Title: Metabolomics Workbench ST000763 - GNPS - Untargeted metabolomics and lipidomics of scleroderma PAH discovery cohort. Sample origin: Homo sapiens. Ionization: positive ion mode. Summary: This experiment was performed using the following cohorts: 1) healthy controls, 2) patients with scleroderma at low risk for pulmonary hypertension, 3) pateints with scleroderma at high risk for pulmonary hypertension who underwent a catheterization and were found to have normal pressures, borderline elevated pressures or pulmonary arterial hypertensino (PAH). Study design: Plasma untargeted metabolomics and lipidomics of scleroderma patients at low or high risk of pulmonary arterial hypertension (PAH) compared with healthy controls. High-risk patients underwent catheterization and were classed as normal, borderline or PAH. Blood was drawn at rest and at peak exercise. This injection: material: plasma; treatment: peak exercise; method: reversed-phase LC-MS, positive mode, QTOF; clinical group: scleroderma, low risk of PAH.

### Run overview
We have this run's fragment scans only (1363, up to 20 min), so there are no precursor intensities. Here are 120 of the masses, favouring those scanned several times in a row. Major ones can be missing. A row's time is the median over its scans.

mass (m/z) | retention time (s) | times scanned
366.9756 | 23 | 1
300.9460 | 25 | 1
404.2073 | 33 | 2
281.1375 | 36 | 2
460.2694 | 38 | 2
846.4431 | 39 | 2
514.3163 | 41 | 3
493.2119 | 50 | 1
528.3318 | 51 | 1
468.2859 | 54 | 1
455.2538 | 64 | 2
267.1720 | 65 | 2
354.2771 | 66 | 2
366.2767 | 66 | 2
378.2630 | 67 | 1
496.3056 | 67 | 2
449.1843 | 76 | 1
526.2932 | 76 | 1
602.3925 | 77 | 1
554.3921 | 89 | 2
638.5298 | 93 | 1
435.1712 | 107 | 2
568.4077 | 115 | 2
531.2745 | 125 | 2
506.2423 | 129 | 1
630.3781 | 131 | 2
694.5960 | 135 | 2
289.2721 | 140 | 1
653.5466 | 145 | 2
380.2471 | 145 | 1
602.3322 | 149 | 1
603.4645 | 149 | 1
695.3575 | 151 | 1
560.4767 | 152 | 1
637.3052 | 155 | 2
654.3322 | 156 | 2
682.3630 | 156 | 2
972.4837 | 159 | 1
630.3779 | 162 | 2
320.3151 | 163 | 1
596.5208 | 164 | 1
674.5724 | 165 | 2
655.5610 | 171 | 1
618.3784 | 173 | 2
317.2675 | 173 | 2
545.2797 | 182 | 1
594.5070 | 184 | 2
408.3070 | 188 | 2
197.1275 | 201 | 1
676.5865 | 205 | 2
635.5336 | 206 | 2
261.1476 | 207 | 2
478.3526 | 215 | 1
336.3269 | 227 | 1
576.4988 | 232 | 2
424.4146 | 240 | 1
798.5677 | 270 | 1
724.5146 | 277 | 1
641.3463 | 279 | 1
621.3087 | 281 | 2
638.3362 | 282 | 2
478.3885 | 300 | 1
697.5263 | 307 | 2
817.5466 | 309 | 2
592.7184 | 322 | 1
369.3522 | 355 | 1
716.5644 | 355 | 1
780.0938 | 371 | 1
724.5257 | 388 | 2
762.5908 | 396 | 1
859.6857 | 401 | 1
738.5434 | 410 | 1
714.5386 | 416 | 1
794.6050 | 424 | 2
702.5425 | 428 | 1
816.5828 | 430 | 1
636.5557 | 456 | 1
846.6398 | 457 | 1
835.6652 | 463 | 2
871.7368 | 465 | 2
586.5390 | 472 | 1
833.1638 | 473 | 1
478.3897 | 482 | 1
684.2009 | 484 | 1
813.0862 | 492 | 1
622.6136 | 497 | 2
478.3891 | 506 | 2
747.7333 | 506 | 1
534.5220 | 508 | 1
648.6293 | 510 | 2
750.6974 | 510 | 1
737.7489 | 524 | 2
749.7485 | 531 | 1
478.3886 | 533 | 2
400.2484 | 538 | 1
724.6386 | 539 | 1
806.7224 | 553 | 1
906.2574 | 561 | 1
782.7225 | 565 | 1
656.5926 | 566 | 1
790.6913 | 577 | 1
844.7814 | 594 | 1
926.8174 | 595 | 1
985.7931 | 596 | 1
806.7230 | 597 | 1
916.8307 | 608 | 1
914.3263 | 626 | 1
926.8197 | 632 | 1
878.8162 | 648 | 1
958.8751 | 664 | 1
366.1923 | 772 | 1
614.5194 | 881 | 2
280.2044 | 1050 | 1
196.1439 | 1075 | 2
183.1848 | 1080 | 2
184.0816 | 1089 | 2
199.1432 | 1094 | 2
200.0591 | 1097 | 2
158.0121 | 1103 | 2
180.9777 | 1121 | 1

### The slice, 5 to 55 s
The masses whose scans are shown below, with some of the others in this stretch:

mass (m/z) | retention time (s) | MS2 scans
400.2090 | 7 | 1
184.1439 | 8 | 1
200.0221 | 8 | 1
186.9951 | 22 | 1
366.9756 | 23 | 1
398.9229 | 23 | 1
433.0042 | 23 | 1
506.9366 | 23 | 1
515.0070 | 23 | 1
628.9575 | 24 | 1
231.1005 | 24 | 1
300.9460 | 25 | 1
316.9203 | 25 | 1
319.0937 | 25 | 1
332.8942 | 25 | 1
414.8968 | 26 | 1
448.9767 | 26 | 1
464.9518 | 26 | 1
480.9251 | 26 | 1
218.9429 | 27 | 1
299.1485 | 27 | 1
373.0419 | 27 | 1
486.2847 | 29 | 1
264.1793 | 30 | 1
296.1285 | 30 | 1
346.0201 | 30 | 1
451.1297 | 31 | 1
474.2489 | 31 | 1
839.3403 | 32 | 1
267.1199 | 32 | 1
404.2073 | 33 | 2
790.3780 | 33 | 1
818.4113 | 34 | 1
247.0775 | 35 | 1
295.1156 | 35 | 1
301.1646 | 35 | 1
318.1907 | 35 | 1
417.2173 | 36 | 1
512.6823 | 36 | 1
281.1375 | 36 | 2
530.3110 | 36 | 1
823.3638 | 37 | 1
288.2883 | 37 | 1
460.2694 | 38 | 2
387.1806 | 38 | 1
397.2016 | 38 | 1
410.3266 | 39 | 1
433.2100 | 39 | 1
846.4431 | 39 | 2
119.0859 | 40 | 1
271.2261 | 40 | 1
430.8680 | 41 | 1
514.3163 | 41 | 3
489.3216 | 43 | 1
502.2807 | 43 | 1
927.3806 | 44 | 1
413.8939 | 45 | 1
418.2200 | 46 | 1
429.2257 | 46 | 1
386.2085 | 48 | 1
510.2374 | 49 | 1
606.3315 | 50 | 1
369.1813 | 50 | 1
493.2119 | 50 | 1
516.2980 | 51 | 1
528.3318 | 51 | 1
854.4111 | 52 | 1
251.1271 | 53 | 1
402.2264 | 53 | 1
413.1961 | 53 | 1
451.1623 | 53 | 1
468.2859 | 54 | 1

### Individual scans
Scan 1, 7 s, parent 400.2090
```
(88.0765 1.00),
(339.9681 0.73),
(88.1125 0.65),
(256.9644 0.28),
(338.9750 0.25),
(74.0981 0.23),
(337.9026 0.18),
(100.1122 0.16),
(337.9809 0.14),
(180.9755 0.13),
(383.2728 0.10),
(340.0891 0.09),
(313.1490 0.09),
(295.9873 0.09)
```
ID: By mass alone: 100.1122 C6H14N+, 88.1125 C5H14N+, 88.0765 C4H10NO+.

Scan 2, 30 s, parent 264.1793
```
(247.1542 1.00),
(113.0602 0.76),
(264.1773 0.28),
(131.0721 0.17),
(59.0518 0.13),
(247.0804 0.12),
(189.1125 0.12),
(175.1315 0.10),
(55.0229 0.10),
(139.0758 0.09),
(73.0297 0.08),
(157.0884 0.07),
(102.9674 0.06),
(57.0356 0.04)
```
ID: Ion formula probably C12H26NO5+.
Fragment ions: 113.0602: C6H9O2+; 131.0721: C9H9N+•; 139.0758: C8H11O2+; 189.1125: C9H17O4+ (C3H9NO lost); 247.1542: C12H23O5+ (NH3 lost)

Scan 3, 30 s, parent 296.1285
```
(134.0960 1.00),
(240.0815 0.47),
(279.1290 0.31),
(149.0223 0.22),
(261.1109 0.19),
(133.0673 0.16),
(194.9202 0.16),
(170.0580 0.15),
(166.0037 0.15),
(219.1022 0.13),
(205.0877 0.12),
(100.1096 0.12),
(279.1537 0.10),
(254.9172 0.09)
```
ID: By mass alone: 134.0960 C9H12N+.

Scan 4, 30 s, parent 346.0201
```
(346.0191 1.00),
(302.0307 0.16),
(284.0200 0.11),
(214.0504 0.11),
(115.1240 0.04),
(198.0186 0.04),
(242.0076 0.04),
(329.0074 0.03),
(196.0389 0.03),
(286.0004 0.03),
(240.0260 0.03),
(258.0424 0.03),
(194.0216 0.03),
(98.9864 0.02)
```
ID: Losses from the precursor: CO2 to 302.0307, C2H4O2 to 286.0004.

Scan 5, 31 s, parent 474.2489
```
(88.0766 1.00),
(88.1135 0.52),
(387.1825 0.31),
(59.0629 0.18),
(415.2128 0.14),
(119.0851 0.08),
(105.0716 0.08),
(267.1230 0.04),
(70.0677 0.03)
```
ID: By mass alone: 119.0851 C9H11+, 88.0766 C4H10NO+.

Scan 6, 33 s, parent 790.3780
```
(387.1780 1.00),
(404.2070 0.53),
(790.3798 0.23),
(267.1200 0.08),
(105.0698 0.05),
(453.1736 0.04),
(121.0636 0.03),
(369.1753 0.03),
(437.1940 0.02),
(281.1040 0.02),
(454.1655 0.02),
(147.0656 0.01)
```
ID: Ion formula probably C44H56NO12+. Another ion of the same compound would help confirm this.

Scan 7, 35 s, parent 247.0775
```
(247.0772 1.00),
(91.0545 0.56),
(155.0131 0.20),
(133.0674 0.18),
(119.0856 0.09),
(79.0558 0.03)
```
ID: Ion formula probably C14H15O2S+. Class: Benzene and substituted derivatives. A better scan would help confirm this.
Fragment ions: 91.0545: C7H7+; 119.0856: C9H11+; 247.0772: precursor
Structure candidates for C14H14O2S [M+H]+, most likely first: 0.24 1-methyl-4-(4-methylphenyl)sulfonylbenzene, Cc1ccc(S(=O)(=O)c2ccc(C)cc2)cc1; 0.76 other

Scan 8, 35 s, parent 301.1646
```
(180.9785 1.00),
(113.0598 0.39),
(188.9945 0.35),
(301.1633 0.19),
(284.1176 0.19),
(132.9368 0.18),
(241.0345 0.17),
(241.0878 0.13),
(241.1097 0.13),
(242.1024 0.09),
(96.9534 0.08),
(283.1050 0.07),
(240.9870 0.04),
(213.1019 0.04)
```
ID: Ion formula probably C15H25O6+. A better scan would help confirm this.

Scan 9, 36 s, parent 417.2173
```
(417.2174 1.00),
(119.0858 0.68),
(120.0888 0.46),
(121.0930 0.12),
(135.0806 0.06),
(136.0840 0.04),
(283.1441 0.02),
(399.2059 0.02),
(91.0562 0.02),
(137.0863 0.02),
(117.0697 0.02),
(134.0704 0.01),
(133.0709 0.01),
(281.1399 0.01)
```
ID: Candidate ion formulas, none certain: C26H29N2O3+ 0.78. If right, neutral C26H28N2O3, [M+H]+. If C26H29N2O3+: assigned product ions: 135.0806 C9H11O+, 119.0858 C9H11+.

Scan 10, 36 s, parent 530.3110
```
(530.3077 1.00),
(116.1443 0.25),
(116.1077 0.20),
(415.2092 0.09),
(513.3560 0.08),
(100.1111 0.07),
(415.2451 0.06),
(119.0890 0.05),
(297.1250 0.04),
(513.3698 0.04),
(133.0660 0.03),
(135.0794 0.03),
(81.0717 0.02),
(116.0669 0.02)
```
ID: By mass alone: 116.1443 C7H18N+, 116.1077 C6H14NO+.

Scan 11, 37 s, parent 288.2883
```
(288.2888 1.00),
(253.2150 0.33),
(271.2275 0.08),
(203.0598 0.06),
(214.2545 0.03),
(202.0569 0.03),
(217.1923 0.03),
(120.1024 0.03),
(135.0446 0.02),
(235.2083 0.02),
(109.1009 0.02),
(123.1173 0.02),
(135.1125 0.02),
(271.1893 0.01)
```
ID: Ion formula probably C17H38NO2+.

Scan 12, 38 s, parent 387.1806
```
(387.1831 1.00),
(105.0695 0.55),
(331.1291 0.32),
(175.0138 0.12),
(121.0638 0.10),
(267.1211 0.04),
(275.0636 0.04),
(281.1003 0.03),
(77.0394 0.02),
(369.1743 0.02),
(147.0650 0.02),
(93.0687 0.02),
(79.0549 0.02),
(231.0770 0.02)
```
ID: Tentatively Cc1ccc(C2OC3COC(c4ccc(C)cc4)OC3C(C(O)CO)O2)cc1 (C22H26O6, [M+H]+).
Fragment ions: 77.0394: C6H5+; 105.0695: C8H9+; 387.1831: precursor
Structure candidates for C22H26O6 [M+H]+, most likely first: 0.51 Cc1ccc(C2OC3COC(c4ccc(C)cc4)OC3C(C(O)CO)O2)cc1; 0.05 Cc1ccc(C2OCC(C(O)C(O)C3COC(c4ccc(C)cc4)O3)O2)cc1; 0.44 other

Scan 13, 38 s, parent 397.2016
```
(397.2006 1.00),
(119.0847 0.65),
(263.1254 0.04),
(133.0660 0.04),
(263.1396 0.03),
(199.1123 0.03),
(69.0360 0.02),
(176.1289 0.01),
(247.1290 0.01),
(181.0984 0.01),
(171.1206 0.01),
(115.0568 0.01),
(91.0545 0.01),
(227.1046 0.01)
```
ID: The ion is C24H29O5+. A better scan would help confirm this.
Fragment ions: 119.0847: C9H11+; 199.1123: C14H15O+; 397.2006: precursor

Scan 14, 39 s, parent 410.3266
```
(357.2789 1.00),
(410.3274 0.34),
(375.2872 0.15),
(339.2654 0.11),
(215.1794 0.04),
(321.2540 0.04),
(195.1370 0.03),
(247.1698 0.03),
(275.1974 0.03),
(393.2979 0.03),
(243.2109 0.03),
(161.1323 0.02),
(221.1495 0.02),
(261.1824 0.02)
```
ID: [M+NH4]+ of C24H40O4; probably Deoxycholic acid, CC(CCC(=O)O)C1CCC2C3CCC4CC(O)CCC4(C)C3CC(O)C12C or a near isomer. Class: Steroids and steroid derivatives. A better scan would help confirm this.
Fragment ions: 357.2789: C24H37O2+ (2 H2O + NH3 lost); 410.3274: precursor
Structure candidates for C24H40O4 [M+NH4]+, most likely first: 0.30 Deoxycholic acid, CC(CCC(=O)O)C1CCC2C3CCC4CC(O)CCC4(C)C3CC(O)C12C; 0.06 ChenoDeoxyCholic acid, CC(CCC(=O)O)C1CCC2C3C(O)CC4CC(O)CCC4(C)C3CCC12C; 0.06 Hyodeoxycholic acid, CC(CCC(=O)O)C1CCC2C3CC(O)C4CC(O)CCC4(C)C3CCC12C; 0.04 CC(CCC(=O)O)C1CCC2C3CCC4CC(O)CCC4(C)C3C(O)CC12C; 0.03 1beta,3alpha-Dihydroxy-5beta-cholan-24-oic Acid, CC(CCC(=O)O)C1CCC2C3CCC4CC(O)CC(O)C4(C)C3CCC12C; 0.51 other

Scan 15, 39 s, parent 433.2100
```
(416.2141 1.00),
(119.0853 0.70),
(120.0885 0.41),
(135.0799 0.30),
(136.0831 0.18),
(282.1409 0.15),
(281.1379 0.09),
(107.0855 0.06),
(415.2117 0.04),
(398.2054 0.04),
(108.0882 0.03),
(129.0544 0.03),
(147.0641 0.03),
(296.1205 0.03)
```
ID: By mass alone: 119.0853 C9H11+, 107.0855 C8H11+.

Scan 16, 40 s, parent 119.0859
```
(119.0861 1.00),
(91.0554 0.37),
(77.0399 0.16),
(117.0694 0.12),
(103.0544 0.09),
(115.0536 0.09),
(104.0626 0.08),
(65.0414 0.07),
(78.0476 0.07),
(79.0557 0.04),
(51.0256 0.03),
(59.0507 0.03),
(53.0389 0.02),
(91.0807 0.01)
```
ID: Ion formula probably C9H11+. May be an in-source fragment.

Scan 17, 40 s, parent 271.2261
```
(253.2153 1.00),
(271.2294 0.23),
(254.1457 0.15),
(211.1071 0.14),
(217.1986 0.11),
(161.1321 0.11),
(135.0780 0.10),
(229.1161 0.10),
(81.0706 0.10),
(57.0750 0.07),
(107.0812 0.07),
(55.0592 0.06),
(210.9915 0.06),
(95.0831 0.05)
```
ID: Ion formula probably C16H31O3+.
Fragment ions: 81.0706: C6H9+; 253.2153: C16H29O2+ (H2O lost); 271.2294: precursor
Structure candidates for C16H30O3 [M+H]+, most likely first: 0.06 4-keto palmitic acid, CCCCCCCCCCCCC(=O)CCC(=O)O; 0.04 8-Oxohexadecanoic acid, CCCCCCCCC(=O)CCCCCCC(=O)O; 0.90 other

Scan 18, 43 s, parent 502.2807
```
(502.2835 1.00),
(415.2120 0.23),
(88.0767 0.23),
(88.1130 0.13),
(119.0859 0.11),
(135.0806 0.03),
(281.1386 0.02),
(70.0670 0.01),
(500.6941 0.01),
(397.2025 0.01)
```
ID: By mass alone: 119.0859 C9H11+, 88.1130 C5H14N+.

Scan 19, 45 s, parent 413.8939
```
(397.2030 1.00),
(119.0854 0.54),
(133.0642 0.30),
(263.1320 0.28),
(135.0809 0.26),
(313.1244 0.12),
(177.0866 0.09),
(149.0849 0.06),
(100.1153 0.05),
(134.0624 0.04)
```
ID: Likely inorganic or metal-containing ion. A better scan would help confirm this.

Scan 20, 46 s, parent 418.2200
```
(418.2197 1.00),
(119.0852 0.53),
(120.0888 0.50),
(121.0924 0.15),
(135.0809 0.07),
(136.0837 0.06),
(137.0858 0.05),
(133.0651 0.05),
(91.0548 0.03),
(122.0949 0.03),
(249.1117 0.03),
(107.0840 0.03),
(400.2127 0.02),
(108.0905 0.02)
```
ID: By mass alone: 135.0809 C9H11O+, 119.0852 C9H11+, 91.0548 C7H7+.

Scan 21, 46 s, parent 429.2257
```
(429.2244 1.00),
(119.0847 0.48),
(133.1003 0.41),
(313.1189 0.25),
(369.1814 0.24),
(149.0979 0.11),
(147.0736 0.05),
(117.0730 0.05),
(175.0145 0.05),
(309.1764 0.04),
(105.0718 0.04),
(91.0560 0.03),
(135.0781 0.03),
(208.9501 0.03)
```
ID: By mass alone: 133.1003 C10H13+, 119.0847 C9H11+.

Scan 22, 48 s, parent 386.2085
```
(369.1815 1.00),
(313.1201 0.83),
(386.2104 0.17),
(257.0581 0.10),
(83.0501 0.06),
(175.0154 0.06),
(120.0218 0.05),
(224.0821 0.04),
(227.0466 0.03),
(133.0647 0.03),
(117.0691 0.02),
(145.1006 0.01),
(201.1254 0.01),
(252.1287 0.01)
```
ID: Ion formula probably C19H33NO5P+.
Fragment ions: 83.0501: C5H7O+; 175.0154: C6H8O4P+; 257.0581: C11H14O5P+; 313.1201: C15H22O5P+ (C4H11N lost); 369.1815: C19H30O5P+ (NH3 lost); 386.2104: precursor

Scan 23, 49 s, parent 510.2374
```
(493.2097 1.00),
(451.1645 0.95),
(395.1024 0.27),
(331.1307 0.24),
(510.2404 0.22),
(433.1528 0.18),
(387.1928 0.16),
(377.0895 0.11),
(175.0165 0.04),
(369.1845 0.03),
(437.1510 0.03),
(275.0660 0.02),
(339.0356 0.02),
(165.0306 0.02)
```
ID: Ion C22H42NO8P2+, likely [M+NH4]+ of C22H38O8P2; structure open.
Fragment ions: 395.1024: C15H25O8P2+; 433.1528: C19H31O7P2+; 451.1645: C19H33O8P2+ (C3H9N lost); 493.2097: C22H39O8P2+ (NH3 lost); 510.2404: precursor

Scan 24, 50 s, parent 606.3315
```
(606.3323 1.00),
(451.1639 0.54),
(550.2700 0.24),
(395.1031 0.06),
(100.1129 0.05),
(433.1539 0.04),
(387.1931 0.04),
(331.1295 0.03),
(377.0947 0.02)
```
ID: Losses from the precursor: C4H8 to 550.2700. By mass alone: 100.1129 C6H14N+.

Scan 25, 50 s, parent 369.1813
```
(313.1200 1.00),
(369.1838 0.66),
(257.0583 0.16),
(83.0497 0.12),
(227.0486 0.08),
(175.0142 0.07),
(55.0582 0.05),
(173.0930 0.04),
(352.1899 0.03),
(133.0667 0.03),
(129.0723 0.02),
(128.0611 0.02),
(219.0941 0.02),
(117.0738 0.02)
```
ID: Losses from the precursor: C4H8 to 313.1200. By mass alone: 83.0497 C5H7O+.

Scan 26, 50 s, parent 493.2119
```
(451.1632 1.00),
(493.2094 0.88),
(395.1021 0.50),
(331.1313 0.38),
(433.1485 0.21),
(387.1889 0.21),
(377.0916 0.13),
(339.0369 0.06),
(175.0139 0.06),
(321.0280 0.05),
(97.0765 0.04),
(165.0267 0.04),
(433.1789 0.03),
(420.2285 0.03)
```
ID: Appears at about the same time as scan 23, and together they fit one molecule, C22H38O8P2, as [M+NH4]+ there and [M+H]+ here. That would make the ion C22H39O8P2+.
Fragment ions: 321.0280: C11H15O7P2+; 377.0916: C15H23O7P2+; 395.1021: C15H25O8P2+ (C7H14 lost); 451.1632: C19H33O8P2+ (C3H6 lost); 493.2094: precursor

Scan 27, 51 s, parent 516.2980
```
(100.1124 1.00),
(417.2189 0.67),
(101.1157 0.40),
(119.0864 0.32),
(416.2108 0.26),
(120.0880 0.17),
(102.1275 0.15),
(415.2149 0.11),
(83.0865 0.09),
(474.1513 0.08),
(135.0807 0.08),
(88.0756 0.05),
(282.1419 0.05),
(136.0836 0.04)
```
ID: By mass alone: 135.0807 C9H11O+, 119.0864 C9H11+, 102.1275 C6H16N+, 100.1124 C6H14N+, 88.0756 C4H10NO+.

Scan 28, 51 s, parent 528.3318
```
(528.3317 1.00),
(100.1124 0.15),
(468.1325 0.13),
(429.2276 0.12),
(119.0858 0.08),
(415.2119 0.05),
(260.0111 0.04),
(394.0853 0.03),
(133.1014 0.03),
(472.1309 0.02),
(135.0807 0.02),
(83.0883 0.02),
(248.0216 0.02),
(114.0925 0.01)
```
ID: By mass alone: 135.0807 C9H11O+, 133.1014 C10H13+, 119.0858 C9H11+, 100.1124 C6H14N+.

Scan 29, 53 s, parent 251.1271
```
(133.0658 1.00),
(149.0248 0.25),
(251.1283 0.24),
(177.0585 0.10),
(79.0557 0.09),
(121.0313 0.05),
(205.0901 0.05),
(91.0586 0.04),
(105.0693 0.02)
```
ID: Candidate ion formulas, none certain: C14H19O4+ 0.48.

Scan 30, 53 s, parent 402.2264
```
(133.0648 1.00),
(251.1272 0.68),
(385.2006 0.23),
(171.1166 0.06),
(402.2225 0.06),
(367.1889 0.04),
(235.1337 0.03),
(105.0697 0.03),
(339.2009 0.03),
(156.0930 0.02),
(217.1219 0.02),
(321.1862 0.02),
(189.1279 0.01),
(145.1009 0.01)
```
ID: Ion formula probably C23H32NO5+.
Fragment ions: 133.0648: C9H9O+; 171.1166: C13H15+; 251.1272: C14H19O4+; 385.2006: C23H29O5+ (NH3 lost)

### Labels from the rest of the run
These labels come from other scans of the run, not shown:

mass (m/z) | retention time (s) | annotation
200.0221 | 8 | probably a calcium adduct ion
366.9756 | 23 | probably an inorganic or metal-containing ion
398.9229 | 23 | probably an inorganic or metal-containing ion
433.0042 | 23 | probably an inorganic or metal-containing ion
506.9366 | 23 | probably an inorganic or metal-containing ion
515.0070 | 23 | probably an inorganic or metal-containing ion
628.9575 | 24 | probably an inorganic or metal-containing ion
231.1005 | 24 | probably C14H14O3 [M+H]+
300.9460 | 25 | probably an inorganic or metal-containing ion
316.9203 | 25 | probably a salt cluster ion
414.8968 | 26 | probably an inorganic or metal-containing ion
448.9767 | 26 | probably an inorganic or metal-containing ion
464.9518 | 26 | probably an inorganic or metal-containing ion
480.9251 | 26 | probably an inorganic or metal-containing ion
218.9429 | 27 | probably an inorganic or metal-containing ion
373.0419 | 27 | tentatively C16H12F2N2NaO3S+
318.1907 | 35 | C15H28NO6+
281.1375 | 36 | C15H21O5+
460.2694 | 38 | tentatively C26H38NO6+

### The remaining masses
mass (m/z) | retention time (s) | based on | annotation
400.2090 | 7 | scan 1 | no label
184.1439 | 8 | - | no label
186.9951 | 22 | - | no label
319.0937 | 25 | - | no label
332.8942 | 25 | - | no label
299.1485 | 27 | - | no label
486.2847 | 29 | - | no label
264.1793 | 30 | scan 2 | tentatively C12H26NO5+
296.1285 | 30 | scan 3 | no label
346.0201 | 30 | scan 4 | no label
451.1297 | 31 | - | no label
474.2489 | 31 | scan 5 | no label
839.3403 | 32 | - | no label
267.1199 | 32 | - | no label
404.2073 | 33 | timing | probably [M+NH4]+ of the molecule that gives 387.1806 (C22H26O6)
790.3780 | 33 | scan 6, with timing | probably [2M+NH4]+ of the molecule that gives 387.1806 (C22H26O6)
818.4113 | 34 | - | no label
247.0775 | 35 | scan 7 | tentatively C14H15O2S+
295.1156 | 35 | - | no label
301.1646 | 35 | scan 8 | tentatively C15H25O6+
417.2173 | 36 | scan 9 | no label
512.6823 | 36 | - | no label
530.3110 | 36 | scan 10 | no label
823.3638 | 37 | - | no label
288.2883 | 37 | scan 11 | tentatively C17H38NO2+
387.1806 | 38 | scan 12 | tentatively Cc1ccc(C2OC3COC(c4ccc(C)cc4)OC3C(C(O)CO)O2)cc1, C22H26O6 [M+H]+
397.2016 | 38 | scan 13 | probably C24H29O5+
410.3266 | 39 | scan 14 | likely Deoxycholic acid or an isomer, C24H40O4 [M+NH4]+
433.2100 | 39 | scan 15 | no label
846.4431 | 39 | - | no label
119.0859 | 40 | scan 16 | tentatively C9H11+
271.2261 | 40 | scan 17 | tentatively C16H31O3+
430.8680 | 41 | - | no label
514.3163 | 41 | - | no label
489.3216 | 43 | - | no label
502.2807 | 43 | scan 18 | no label
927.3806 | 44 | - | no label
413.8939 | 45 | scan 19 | probably an inorganic or metal-containing ion
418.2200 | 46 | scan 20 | no label
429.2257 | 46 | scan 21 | no label
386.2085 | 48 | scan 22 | tentatively C19H33NO5P+
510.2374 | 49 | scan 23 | probably C22H38O8P2 [M+NH4]+
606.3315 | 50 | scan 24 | no label
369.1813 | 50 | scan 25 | no label
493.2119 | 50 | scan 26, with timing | probably [M+H]+ of the molecule that gives 510.2374 (C22H38O8P2)
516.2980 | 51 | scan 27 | no label
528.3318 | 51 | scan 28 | no label
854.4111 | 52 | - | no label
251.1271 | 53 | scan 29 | no label
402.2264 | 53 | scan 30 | tentatively C23H32NO5+
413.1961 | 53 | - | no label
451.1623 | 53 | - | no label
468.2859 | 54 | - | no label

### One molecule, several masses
- At 38 s, 3 masses probably come from one molecule, tentatively Cc1ccc(C2OC3COC(c4ccc(C)cc4)OC3C(C(O)CO)O2)cc1 (C22H26O6): 387.1806 [M+H]+, 404.2073 [M+NH4]+ and 790.3780 [2M+NH4]+.
- At 49 s, 2 masses probably come from one molecule, C22H38O8P2: 510.2374 [M+NH4]+ and 493.2119 [M+H]+.